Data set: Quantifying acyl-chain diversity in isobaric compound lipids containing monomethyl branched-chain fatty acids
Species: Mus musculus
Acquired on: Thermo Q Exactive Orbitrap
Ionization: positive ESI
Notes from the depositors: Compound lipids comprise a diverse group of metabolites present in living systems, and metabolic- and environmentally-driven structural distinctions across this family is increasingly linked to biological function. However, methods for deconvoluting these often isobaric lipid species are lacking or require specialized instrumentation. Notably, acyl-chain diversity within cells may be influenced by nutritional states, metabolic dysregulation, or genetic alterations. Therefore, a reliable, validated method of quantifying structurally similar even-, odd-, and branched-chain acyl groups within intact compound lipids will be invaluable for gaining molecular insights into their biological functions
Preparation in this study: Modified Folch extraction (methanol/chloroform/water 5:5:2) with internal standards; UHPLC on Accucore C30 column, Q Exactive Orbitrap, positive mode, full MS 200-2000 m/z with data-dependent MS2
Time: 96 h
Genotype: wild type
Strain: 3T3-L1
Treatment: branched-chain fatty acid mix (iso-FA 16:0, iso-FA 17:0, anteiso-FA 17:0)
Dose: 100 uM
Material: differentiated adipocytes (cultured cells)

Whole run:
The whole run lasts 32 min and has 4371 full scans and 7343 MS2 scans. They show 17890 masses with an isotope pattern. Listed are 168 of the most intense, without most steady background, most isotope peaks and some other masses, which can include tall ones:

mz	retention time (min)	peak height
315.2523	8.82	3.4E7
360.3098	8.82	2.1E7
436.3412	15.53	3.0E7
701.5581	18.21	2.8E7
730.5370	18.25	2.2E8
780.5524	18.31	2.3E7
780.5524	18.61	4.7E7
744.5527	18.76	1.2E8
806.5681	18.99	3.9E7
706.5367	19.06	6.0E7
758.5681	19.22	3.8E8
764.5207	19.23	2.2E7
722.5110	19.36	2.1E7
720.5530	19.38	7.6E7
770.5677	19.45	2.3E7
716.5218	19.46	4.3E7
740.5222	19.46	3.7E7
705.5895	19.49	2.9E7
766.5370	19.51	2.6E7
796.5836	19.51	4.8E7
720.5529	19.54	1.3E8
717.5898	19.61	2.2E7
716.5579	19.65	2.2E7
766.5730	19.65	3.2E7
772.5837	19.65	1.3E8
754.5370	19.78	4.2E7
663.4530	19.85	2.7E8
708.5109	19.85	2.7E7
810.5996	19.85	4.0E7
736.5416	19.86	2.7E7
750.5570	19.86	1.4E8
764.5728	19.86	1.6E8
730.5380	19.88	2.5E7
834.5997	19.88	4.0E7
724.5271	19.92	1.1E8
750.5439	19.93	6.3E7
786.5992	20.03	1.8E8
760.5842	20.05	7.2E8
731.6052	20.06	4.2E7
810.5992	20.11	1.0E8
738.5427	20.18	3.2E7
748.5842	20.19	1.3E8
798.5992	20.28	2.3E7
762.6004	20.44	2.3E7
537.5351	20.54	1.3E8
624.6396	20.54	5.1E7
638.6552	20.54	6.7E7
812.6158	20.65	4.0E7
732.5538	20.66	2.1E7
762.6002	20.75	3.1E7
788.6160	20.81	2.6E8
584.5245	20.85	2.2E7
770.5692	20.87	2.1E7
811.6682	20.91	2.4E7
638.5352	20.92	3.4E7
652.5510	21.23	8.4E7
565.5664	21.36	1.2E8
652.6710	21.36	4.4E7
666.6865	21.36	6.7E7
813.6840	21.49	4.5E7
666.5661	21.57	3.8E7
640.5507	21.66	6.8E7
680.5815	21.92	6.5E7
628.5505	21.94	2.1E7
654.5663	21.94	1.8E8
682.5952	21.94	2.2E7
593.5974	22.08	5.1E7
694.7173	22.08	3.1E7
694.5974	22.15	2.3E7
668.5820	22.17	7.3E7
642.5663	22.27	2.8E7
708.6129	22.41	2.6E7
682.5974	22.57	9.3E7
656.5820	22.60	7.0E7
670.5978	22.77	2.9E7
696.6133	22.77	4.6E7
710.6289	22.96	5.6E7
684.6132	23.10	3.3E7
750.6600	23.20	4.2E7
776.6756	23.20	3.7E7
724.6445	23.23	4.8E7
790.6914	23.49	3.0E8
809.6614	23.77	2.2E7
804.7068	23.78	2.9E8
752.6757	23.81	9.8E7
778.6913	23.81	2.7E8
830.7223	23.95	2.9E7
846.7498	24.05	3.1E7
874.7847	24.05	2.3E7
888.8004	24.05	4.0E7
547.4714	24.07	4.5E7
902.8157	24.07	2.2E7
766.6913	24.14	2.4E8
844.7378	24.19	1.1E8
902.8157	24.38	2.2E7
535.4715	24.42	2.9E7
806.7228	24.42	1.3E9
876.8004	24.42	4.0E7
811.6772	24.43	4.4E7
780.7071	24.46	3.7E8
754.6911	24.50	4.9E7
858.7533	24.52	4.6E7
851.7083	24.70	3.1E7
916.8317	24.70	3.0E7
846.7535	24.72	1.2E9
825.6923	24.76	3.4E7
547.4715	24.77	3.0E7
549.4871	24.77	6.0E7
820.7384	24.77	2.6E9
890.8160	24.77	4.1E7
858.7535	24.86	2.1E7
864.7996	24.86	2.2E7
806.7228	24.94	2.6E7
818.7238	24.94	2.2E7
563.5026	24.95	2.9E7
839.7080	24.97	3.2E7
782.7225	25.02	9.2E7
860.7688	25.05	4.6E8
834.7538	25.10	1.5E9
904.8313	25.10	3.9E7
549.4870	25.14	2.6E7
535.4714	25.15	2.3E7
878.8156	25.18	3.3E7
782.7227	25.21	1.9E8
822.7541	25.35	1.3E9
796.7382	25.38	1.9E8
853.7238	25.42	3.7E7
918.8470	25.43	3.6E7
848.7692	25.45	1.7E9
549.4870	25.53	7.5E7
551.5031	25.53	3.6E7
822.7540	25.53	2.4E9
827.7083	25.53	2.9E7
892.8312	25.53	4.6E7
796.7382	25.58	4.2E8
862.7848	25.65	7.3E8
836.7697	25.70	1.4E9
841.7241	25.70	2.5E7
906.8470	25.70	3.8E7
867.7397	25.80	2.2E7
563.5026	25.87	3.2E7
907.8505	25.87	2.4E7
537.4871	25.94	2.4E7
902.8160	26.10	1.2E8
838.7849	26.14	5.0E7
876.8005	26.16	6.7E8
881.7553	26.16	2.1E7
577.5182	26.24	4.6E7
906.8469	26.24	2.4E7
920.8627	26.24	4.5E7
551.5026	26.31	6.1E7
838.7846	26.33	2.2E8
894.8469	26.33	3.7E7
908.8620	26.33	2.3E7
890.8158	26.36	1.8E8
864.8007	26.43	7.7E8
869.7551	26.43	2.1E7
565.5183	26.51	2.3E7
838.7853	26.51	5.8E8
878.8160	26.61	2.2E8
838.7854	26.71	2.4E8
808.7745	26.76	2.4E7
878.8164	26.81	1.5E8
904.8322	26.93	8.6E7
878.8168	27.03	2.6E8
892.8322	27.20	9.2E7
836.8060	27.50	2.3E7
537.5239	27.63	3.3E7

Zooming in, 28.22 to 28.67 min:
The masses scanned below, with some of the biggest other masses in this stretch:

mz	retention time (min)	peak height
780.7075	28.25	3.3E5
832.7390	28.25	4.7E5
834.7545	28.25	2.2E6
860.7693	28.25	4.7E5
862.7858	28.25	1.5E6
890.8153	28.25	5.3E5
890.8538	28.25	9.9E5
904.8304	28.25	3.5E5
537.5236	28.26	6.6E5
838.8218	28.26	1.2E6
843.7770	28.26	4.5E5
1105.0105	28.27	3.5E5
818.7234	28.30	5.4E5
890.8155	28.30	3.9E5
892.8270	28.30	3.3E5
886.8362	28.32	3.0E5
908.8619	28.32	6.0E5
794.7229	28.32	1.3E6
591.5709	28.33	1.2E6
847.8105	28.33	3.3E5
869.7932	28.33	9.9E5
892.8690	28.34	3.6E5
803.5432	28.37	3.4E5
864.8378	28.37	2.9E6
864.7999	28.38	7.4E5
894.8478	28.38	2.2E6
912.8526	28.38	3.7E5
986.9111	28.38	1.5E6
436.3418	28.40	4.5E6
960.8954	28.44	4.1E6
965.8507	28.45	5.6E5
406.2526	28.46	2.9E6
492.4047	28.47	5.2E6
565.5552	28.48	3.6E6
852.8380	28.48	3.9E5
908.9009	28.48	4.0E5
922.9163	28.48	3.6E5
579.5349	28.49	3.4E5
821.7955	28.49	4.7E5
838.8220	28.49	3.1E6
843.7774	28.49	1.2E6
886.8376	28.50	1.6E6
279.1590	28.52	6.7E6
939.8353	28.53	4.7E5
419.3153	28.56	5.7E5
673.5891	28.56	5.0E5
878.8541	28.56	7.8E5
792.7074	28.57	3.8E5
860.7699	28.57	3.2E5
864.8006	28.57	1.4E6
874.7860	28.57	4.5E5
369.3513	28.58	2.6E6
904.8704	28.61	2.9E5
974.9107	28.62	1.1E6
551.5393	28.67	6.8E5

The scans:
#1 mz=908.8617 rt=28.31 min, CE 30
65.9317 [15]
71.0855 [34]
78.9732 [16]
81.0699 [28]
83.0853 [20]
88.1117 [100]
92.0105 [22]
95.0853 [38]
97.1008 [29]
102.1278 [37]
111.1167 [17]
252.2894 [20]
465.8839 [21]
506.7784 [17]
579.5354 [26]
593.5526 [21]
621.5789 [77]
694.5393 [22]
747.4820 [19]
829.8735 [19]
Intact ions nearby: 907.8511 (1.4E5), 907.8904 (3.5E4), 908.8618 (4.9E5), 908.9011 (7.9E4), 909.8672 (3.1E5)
Tentative composition C57H114NO6+. Confidence 0.82. Class: Glycerolipids.
Peak formulas, by exact mass: 621.5789 C40H77O4+; 111.1167 C8H15+; 97.1008 C7H13+; 95.0853 C7H11+; 83.0853 C6H11+; 81.0699 C6H9+; 71.0855 C5H11+

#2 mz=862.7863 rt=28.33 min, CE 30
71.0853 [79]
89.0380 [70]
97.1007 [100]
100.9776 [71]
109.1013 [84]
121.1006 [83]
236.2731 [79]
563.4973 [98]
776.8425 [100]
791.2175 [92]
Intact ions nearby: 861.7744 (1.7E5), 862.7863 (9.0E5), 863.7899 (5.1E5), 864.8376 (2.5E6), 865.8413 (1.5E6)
C54H104NO6+; most likely C54H100O6 as [M+NH4]+. No structure assigned. Some main peaks are unassigned, so the spectrum may be mixed.

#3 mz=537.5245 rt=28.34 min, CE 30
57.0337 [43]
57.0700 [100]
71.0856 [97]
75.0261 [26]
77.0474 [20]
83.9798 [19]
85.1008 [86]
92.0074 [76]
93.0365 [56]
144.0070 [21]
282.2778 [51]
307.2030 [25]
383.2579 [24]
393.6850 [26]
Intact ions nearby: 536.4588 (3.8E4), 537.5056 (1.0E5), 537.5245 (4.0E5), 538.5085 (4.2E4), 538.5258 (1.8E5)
Candidate ion formulas, none certain: C35H69O3+ 0.60. If right, neutral C35H68O3, [M+H]+. Assuming C35H69O3+: peaks explained: 85.1008 C6H13+, 71.0856 C5H11+, 57.0700 C4H9+, 57.0337 C3H5O+.

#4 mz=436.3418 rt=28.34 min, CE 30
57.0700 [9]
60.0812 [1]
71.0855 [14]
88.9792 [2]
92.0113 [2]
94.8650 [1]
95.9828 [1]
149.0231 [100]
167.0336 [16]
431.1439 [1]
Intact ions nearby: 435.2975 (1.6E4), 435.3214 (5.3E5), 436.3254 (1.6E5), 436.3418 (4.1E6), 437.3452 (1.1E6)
C26H46NO4+; most likely C26H42O4 as [M+NH4]+. No structure assigned. Confidence 0.93.
Peak formulas, by exact mass: 167.0336 C8H7O4+; 149.0231 C8H5O3+; 71.0855 C5H11+; 57.0700 C4H9+
Ranked candidates for C26H42O4 [M+NH4]+: Dinonyl phthalate, CCCCCCCCCOC(=O)c1ccccc1C(=O)OCCCCCCCCC (0.11); Octyl decyl phthalate, CCCCCCCCCCOC(=O)c1ccccc1C(=O)OCCCCCCCC (0.05); 1-O-heptyl 2-O-undecyl benzene-1,2-dicarboxylate, CCCCCCCCCCCOC(=O)c1ccccc1C(=O)OCCCCCCC (0.04); bis(2-ethylheptyl) benzene-1,2-dicarboxylate, CCCCCC(CC)COC(=O)c1ccccc1C(=O)OCC(CC)CCCCC (0.03); other (0.77)

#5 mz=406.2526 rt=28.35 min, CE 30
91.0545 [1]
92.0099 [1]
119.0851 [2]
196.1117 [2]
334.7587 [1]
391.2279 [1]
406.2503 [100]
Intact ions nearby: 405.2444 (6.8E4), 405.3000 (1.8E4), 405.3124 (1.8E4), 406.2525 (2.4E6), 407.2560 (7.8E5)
Tentatively diAMS, CC(C)(c1ccccc1)c1ccc(Nc2ccc(C(C)(C)c3ccccc3)cc2)cc1 (C30H31N, [M+H]+). Confidence 0.68.
Peak formulas, by exact mass: 406.2503 C30H32N+ (precursor); 391.2279 C29H29N+•; 196.1117 C14H14N+; 119.0851 C9H11+; 91.0545 C7H7+
Ranked candidates for C30H31N [M+H]+: diAMS, CC(C)(c1ccccc1)c1ccc(Nc2ccc(C(C)(C)c3ccccc3)cc2)cc1 (0.68); other (0.32)

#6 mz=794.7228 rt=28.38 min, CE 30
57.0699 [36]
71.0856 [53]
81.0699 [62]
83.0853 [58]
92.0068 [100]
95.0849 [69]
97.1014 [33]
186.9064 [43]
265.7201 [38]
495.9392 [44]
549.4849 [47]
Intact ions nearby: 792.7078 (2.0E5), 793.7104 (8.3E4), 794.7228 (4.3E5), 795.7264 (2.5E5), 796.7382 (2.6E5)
Tentative composition C49H96NO6+. Confidence 0.82. Class: Glycerolipids.
Peak formulas, by exact mass: 549.4849 C35H65O4+; 97.1014 C7H13+; 95.0849 C7H11+; 83.0853 C6H11+; 81.0699 C6H9+; 71.0856 C5H11+; 57.0699 C4H9+

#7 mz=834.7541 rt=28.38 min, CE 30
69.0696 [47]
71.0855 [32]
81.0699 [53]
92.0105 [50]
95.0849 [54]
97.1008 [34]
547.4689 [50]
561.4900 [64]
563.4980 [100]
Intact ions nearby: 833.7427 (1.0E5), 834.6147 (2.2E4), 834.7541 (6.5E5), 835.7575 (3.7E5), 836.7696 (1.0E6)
The ion is C52H100NO6+. Confidence 0.99. Class: Glycerolipids.
Peak formulas, by exact mass: 547.4689 C35H63O4+; 97.1008 C7H13+; 95.0849 C7H11+; 81.0699 C6H9+; 71.0855 C5H11+; 69.0696 C5H9+

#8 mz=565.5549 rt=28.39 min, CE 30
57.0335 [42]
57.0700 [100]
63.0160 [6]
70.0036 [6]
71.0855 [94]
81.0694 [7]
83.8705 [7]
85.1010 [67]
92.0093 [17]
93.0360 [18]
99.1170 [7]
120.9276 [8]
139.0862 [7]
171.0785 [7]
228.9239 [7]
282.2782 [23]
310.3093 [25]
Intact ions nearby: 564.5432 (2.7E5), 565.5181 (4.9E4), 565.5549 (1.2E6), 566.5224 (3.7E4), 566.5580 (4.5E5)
Candidate ion formulas, none certain: C37H73O3+ 0.92. If right, neutral C37H72O3, [M+H]+. Assuming C37H73O3+: assigned ions: 99.1170 C7H15+, 85.1010 C6H13+, 81.0694 C6H9+, 71.0855 C5H11+, 57.0700 C4H9+, 57.0335 C3H5O+.

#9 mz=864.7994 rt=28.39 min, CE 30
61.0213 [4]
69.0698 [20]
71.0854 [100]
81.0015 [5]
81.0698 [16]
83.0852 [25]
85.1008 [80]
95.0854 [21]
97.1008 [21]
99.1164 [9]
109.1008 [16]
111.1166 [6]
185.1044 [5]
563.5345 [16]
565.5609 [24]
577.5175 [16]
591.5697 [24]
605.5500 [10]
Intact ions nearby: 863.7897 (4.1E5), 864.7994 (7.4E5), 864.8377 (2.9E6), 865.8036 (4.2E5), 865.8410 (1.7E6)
Tentative composition C54H106NO6+. The spectrum may be mixed.
Peak formulas, by exact mass: 605.5500 C39H73O4+; 591.5697 C39H75O3+; 577.5175 C37H69O4+; 111.1166 C8H15+; 109.1008 C8H13+; 99.1164 C7H15+; 97.1008 C7H13+; 95.0854 C7H11+; 85.1008 C6H13+; 83.0852 C6H11+; 81.0698 C6H9+; 71.0854 C5H11+; 69.0698 C5H9+

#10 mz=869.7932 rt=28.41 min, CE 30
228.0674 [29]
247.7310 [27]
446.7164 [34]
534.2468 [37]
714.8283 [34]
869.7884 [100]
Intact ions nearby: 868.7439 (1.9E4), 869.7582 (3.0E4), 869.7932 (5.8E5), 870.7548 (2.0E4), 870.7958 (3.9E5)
Tentative composition C55H106NaO5+. Another ion of the same compound would help confirm this. Some main peaks are unassigned, so the spectrum may be mixed.

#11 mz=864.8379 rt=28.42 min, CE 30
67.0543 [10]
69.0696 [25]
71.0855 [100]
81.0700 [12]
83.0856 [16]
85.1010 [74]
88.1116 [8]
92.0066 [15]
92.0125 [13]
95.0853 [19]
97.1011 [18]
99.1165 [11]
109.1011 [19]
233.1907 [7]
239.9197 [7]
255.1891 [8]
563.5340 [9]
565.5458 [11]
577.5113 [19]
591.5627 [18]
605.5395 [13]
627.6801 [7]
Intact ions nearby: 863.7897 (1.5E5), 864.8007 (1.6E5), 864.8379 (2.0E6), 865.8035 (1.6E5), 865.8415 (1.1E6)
Comes out with scan 10, and the two masses fit one molecule, C55H106O5, as [M+Na]+ there and [M+NH4]+ here. That would make the ion C55H110NO5+.
Peak formulas, by exact mass: 627.6801 C45H87+; 109.1011 C8H13+; 99.1165 C7H15+; 97.1011 C7H13+; 95.0853 C7H11+; 85.1010 C6H13+; 83.0856 C6H11+; 81.0700 C6H9+; 71.0855 C5H11+; 69.0696 C5H9+; 67.0543 C5H7+

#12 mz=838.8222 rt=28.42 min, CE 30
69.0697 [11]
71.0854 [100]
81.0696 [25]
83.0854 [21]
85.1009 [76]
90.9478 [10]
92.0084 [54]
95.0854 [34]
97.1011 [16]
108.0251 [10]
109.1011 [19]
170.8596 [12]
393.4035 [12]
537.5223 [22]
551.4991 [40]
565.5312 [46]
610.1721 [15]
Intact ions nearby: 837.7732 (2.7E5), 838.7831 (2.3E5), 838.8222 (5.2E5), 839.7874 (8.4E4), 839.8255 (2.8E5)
Tentative composition C53H108NO5+.
Peak formulas, by exact mass: 537.5223 C35H69O3+; 109.1011 C8H13+; 97.1011 C7H13+; 95.0854 C7H11+; 85.1009 C6H13+; 83.0854 C6H11+; 81.0696 C6H9+; 71.0854 C5H11+; 69.0697 C5H9+

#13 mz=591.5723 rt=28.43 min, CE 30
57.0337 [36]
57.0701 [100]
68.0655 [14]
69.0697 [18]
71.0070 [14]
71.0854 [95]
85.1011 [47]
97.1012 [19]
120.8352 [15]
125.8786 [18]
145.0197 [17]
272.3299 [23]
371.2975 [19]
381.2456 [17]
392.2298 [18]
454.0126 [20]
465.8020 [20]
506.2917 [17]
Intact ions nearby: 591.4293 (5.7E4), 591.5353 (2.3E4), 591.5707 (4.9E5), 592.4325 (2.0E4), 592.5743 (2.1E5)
Candidate ion formulas, none certain: C39H75O3+ 0.33. Low-mass fragments fit 97.1012 C7H13+, 85.1011 C6H13+, 71.0854 C5H11+, 69.0697 C5H9+, 57.0701 C4H9+, 57.0337 C3H5O+.

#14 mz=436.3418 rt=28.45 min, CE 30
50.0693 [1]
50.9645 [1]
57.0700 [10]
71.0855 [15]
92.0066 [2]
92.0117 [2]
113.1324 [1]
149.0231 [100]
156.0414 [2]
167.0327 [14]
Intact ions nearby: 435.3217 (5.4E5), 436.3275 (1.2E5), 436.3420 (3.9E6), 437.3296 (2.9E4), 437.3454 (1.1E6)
C26H46NO4+; most likely C26H42O4 as [M+NH4]+. No structure assigned. Confidence 0.93.
Peak formulas, by exact mass: 167.0327 C8H7O4+; 149.0231 C8H5O3+; 71.0855 C5H11+; 57.0700 C4H9+
Ranked candidates for C26H42O4 [M+NH4]+: Dinonyl phthalate, CCCCCCCCCOC(=O)c1ccccc1C(=O)OCCCCCCCCC (0.11); Octyl decyl phthalate, CCCCCCCCCCOC(=O)c1ccccc1C(=O)OCCCCCCCC (0.05); 1-O-heptyl 2-O-undecyl benzene-1,2-dicarboxylate, CCCCCCCCCCCOC(=O)c1ccccc1C(=O)OCCCCCCC (0.04); bis(2-ethylheptyl) benzene-1,2-dicarboxylate, CCCCCC(CC)COC(=O)c1ccccc1C(=O)OCC(CC)CCCCC (0.03); other (0.77)

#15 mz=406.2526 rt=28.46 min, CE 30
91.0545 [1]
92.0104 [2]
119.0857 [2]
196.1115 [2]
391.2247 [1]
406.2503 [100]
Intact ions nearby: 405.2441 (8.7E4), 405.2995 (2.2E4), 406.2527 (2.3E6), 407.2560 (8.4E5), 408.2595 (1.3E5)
Tentatively diAMS, CC(C)(c1ccccc1)c1ccc(Nc2ccc(C(C)(C)c3ccccc3)cc2)cc1 (C30H31N, [M+H]+). Confidence 0.68.
Peak formulas, by exact mass: 406.2503 C30H32N+ (precursor); 196.1115 C14H14N+; 119.0857 C9H11+; 91.0545 C7H7+
Ranked candidates for C30H31N [M+H]+: diAMS, CC(C)(c1ccccc1)c1ccc(Nc2ccc(C(C)(C)c3ccccc3)cc2)cc1 (0.68); other (0.32)

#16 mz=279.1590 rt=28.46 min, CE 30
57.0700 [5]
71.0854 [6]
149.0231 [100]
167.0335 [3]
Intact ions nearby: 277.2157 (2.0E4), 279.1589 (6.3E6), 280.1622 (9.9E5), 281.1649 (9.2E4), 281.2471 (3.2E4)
Tentatively MEHP, CCCCC(CC)COC(=O)c1ccccc1C(=O)O (C16H22O4, [M+H]+). Confidence 0.66. Class: Benzene and substituted derivatives.
Peak formulas, by exact mass: 149.0231 C8H5O3+ (C8H18O lost); 71.0854 C5H11+; 57.0700 C4H9+
Ranked candidates for C16H22O4 [M+H]+: MEHP, CCCCC(CC)COC(=O)c1ccccc1C(=O)O (0.66); Octyl hydrogen phthalate, CCCCCCCCOC(=O)c1ccccc1C(=O)O (0.04); other (0.30)

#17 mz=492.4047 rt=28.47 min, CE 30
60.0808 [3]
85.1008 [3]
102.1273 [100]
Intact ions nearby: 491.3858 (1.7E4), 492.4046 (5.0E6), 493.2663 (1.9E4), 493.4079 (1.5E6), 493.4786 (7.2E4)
Tentative composition C30H54NO4+. Confidence 0.81.

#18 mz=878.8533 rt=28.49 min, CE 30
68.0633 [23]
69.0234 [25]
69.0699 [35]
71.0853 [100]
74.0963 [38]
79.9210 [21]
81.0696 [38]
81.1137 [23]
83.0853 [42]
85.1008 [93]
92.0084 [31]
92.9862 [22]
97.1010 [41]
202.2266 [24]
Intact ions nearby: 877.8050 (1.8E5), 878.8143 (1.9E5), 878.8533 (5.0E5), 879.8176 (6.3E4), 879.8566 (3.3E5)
Tentative composition C56H112NO5+. Confidence 0.77.
Peak formulas, by exact mass: 97.1010 C7H13+; 85.1008 C6H13+; 83.0853 C6H11+; 81.0696 C6H9+; 71.0853 C5H11+; 69.0699 C5H9+

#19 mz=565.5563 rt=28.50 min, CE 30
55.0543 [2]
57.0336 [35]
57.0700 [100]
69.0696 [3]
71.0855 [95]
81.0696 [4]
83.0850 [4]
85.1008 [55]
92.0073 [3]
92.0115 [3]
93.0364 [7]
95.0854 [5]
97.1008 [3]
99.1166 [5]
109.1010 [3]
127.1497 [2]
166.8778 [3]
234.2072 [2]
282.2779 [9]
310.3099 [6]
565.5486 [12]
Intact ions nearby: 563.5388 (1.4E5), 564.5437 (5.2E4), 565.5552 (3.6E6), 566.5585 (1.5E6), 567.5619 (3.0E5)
Candidate ion formulas, none certain: C37H73O3+ 0.56. If right, neutral C37H72O3, [M+H]+. Assuming C37H73O3+: fragments: 99.1166 C7H15+, 95.0854 C7H11+, 85.1008 C6H13+, 83.0850 C6H11+, 71.0855 C5H11+, 57.0700 C4H9+, 57.0336 C3H5O+.

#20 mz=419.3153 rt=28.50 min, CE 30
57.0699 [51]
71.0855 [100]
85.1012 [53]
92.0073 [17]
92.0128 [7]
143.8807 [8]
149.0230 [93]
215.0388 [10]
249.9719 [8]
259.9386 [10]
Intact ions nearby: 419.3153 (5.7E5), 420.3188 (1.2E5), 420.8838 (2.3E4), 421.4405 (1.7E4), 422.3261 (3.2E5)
C26H43O4+; most likely C26H42O4 as [M+H]+. No structure assigned. Confidence 0.96.
Peak formulas, by exact mass: 149.0230 C8H5O3+; 85.1012 C6H13+; 71.0855 C5H11+; 57.0699 C4H9+

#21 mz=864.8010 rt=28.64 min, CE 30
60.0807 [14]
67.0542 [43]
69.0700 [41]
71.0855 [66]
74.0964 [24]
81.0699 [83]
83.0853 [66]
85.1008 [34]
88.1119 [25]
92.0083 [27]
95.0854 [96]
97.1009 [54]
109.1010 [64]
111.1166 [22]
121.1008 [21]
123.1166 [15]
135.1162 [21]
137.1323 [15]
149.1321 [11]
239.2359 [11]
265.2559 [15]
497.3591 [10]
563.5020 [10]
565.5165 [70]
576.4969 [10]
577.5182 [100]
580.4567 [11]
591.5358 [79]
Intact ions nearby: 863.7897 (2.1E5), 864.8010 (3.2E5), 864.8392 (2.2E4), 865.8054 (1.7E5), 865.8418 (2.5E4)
The ion is C54H106NO6+. Confidence 0.99. Class: Glycerolipids.
Peak formulas, by exact mass: 577.5182 C37H69O4+; 565.5165 C36H69O4+; 563.5020 C36H67O4+; 239.2359 C16H31O+; 149.1321 C11H17+; 137.1323 C10H17+; 135.1162 C10H15+; 123.1166 C9H15+; 121.1008 C9H13+; 111.1166 C8H15+; 109.1010 C8H13+; 97.1009 C7H13+; 95.0854 C7H11+; 85.1008 C6H13+; 83.0853 C6H11+; 81.0699 C6H9+; 71.0855 C5H11+; 69.0700 C5H9+; 67.0542 C5H7+

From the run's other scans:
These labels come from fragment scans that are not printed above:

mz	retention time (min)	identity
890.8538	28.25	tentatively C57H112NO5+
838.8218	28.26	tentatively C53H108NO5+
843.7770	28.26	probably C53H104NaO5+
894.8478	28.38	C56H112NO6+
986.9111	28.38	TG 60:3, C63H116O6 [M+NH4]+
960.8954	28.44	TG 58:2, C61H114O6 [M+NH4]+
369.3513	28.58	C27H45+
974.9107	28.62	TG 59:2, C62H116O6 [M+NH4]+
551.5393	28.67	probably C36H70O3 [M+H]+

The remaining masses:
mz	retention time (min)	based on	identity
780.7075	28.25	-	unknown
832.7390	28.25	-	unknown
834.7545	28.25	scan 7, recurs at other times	C52H100NO6+ (perhaps background, or a peak's tail)
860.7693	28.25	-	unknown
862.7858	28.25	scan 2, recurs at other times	probably C54H100O6 [M+NH4]+ (the spectrum may be mixed) (perhaps background, or a peak's tail)
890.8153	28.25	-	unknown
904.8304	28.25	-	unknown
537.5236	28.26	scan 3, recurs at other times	unknown (perhaps background, or a peak's tail)
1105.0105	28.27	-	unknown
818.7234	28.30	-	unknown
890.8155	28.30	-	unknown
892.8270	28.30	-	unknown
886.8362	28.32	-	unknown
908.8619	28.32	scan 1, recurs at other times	tentatively C57H114NO6+ (perhaps background, or a peak's tail)
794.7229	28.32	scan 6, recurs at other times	tentatively C49H96NO6+ (perhaps background, or a peak's tail)
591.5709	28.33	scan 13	unknown
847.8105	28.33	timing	probably [M+H]+ of the molecule that gives 864.8378 (tentatively C55H106O5)
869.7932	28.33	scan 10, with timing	probably [M+Na]+ of the molecule that gives 864.8378 (tentatively C55H106O5)
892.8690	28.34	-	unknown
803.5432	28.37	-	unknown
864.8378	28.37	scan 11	tentatively C55H110NO5+, which with 847.8105 and 869.7932 fits [M+NH4]+ of C55H106O5
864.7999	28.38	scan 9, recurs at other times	tentatively C54H106NO6+ (the spectrum may be mixed) (perhaps background, or a peak's tail)
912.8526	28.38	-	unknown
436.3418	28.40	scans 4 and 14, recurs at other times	probably C26H42O4 [M+NH4]+ (perhaps background, or a peak's tail)
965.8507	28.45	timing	probably [M+Na]+ of the molecule that gives 960.8954 (TG 58:2)
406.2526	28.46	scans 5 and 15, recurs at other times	tentatively diAMS, C30H31N [M+H]+, usually a lab contaminant (perhaps background, or a peak's tail)
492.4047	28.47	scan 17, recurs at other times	tentatively C30H54NO4+ (perhaps background, or a peak's tail)
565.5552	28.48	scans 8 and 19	unknown
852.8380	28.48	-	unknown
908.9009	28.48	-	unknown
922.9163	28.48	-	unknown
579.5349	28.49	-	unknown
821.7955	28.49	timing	probably [M+H]+ of the molecule that gives 838.8220 (tentatively C53H104O5)
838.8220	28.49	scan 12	tentatively C53H108NO5+, which with 821.7955 and 843.7774 fits [M+NH4]+ of C53H104O5
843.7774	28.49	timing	probably [M+Na]+ of the molecule that gives 838.8220 (tentatively C53H104O5)
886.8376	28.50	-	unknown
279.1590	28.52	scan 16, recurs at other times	tentatively MEHP, C16H22O4 [M+H]+, usually a lab contaminant (perhaps background, or a peak's tail)
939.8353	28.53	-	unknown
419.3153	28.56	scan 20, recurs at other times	probably C26H42O4 [M+H]+ (perhaps background, or a peak's tail)
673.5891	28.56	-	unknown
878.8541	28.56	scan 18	tentatively C56H112NO5+
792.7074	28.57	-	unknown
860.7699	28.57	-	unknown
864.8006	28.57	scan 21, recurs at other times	C54H106NO6+ (perhaps background, or a peak's tail)
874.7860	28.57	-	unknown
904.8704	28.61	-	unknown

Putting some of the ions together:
- At 28.37 min, 3 masses probably come from one molecule, C55H106O5: 864.8378 [M+NH4]+, 847.8105 [M+H]+ and 869.7932 [M+Na]+.
- At 28.44 min, 2 masses probably come from one molecule, TG 58:2 (C61H114O6): 960.8954 [M+NH4]+ and 965.8507 [M+Na]+.
- At 28.49 min, 3 masses probably come from one molecule, C53H104O5: 838.8220 [M+NH4]+, 821.7955 [M+H]+ and 843.7774 [M+Na]+.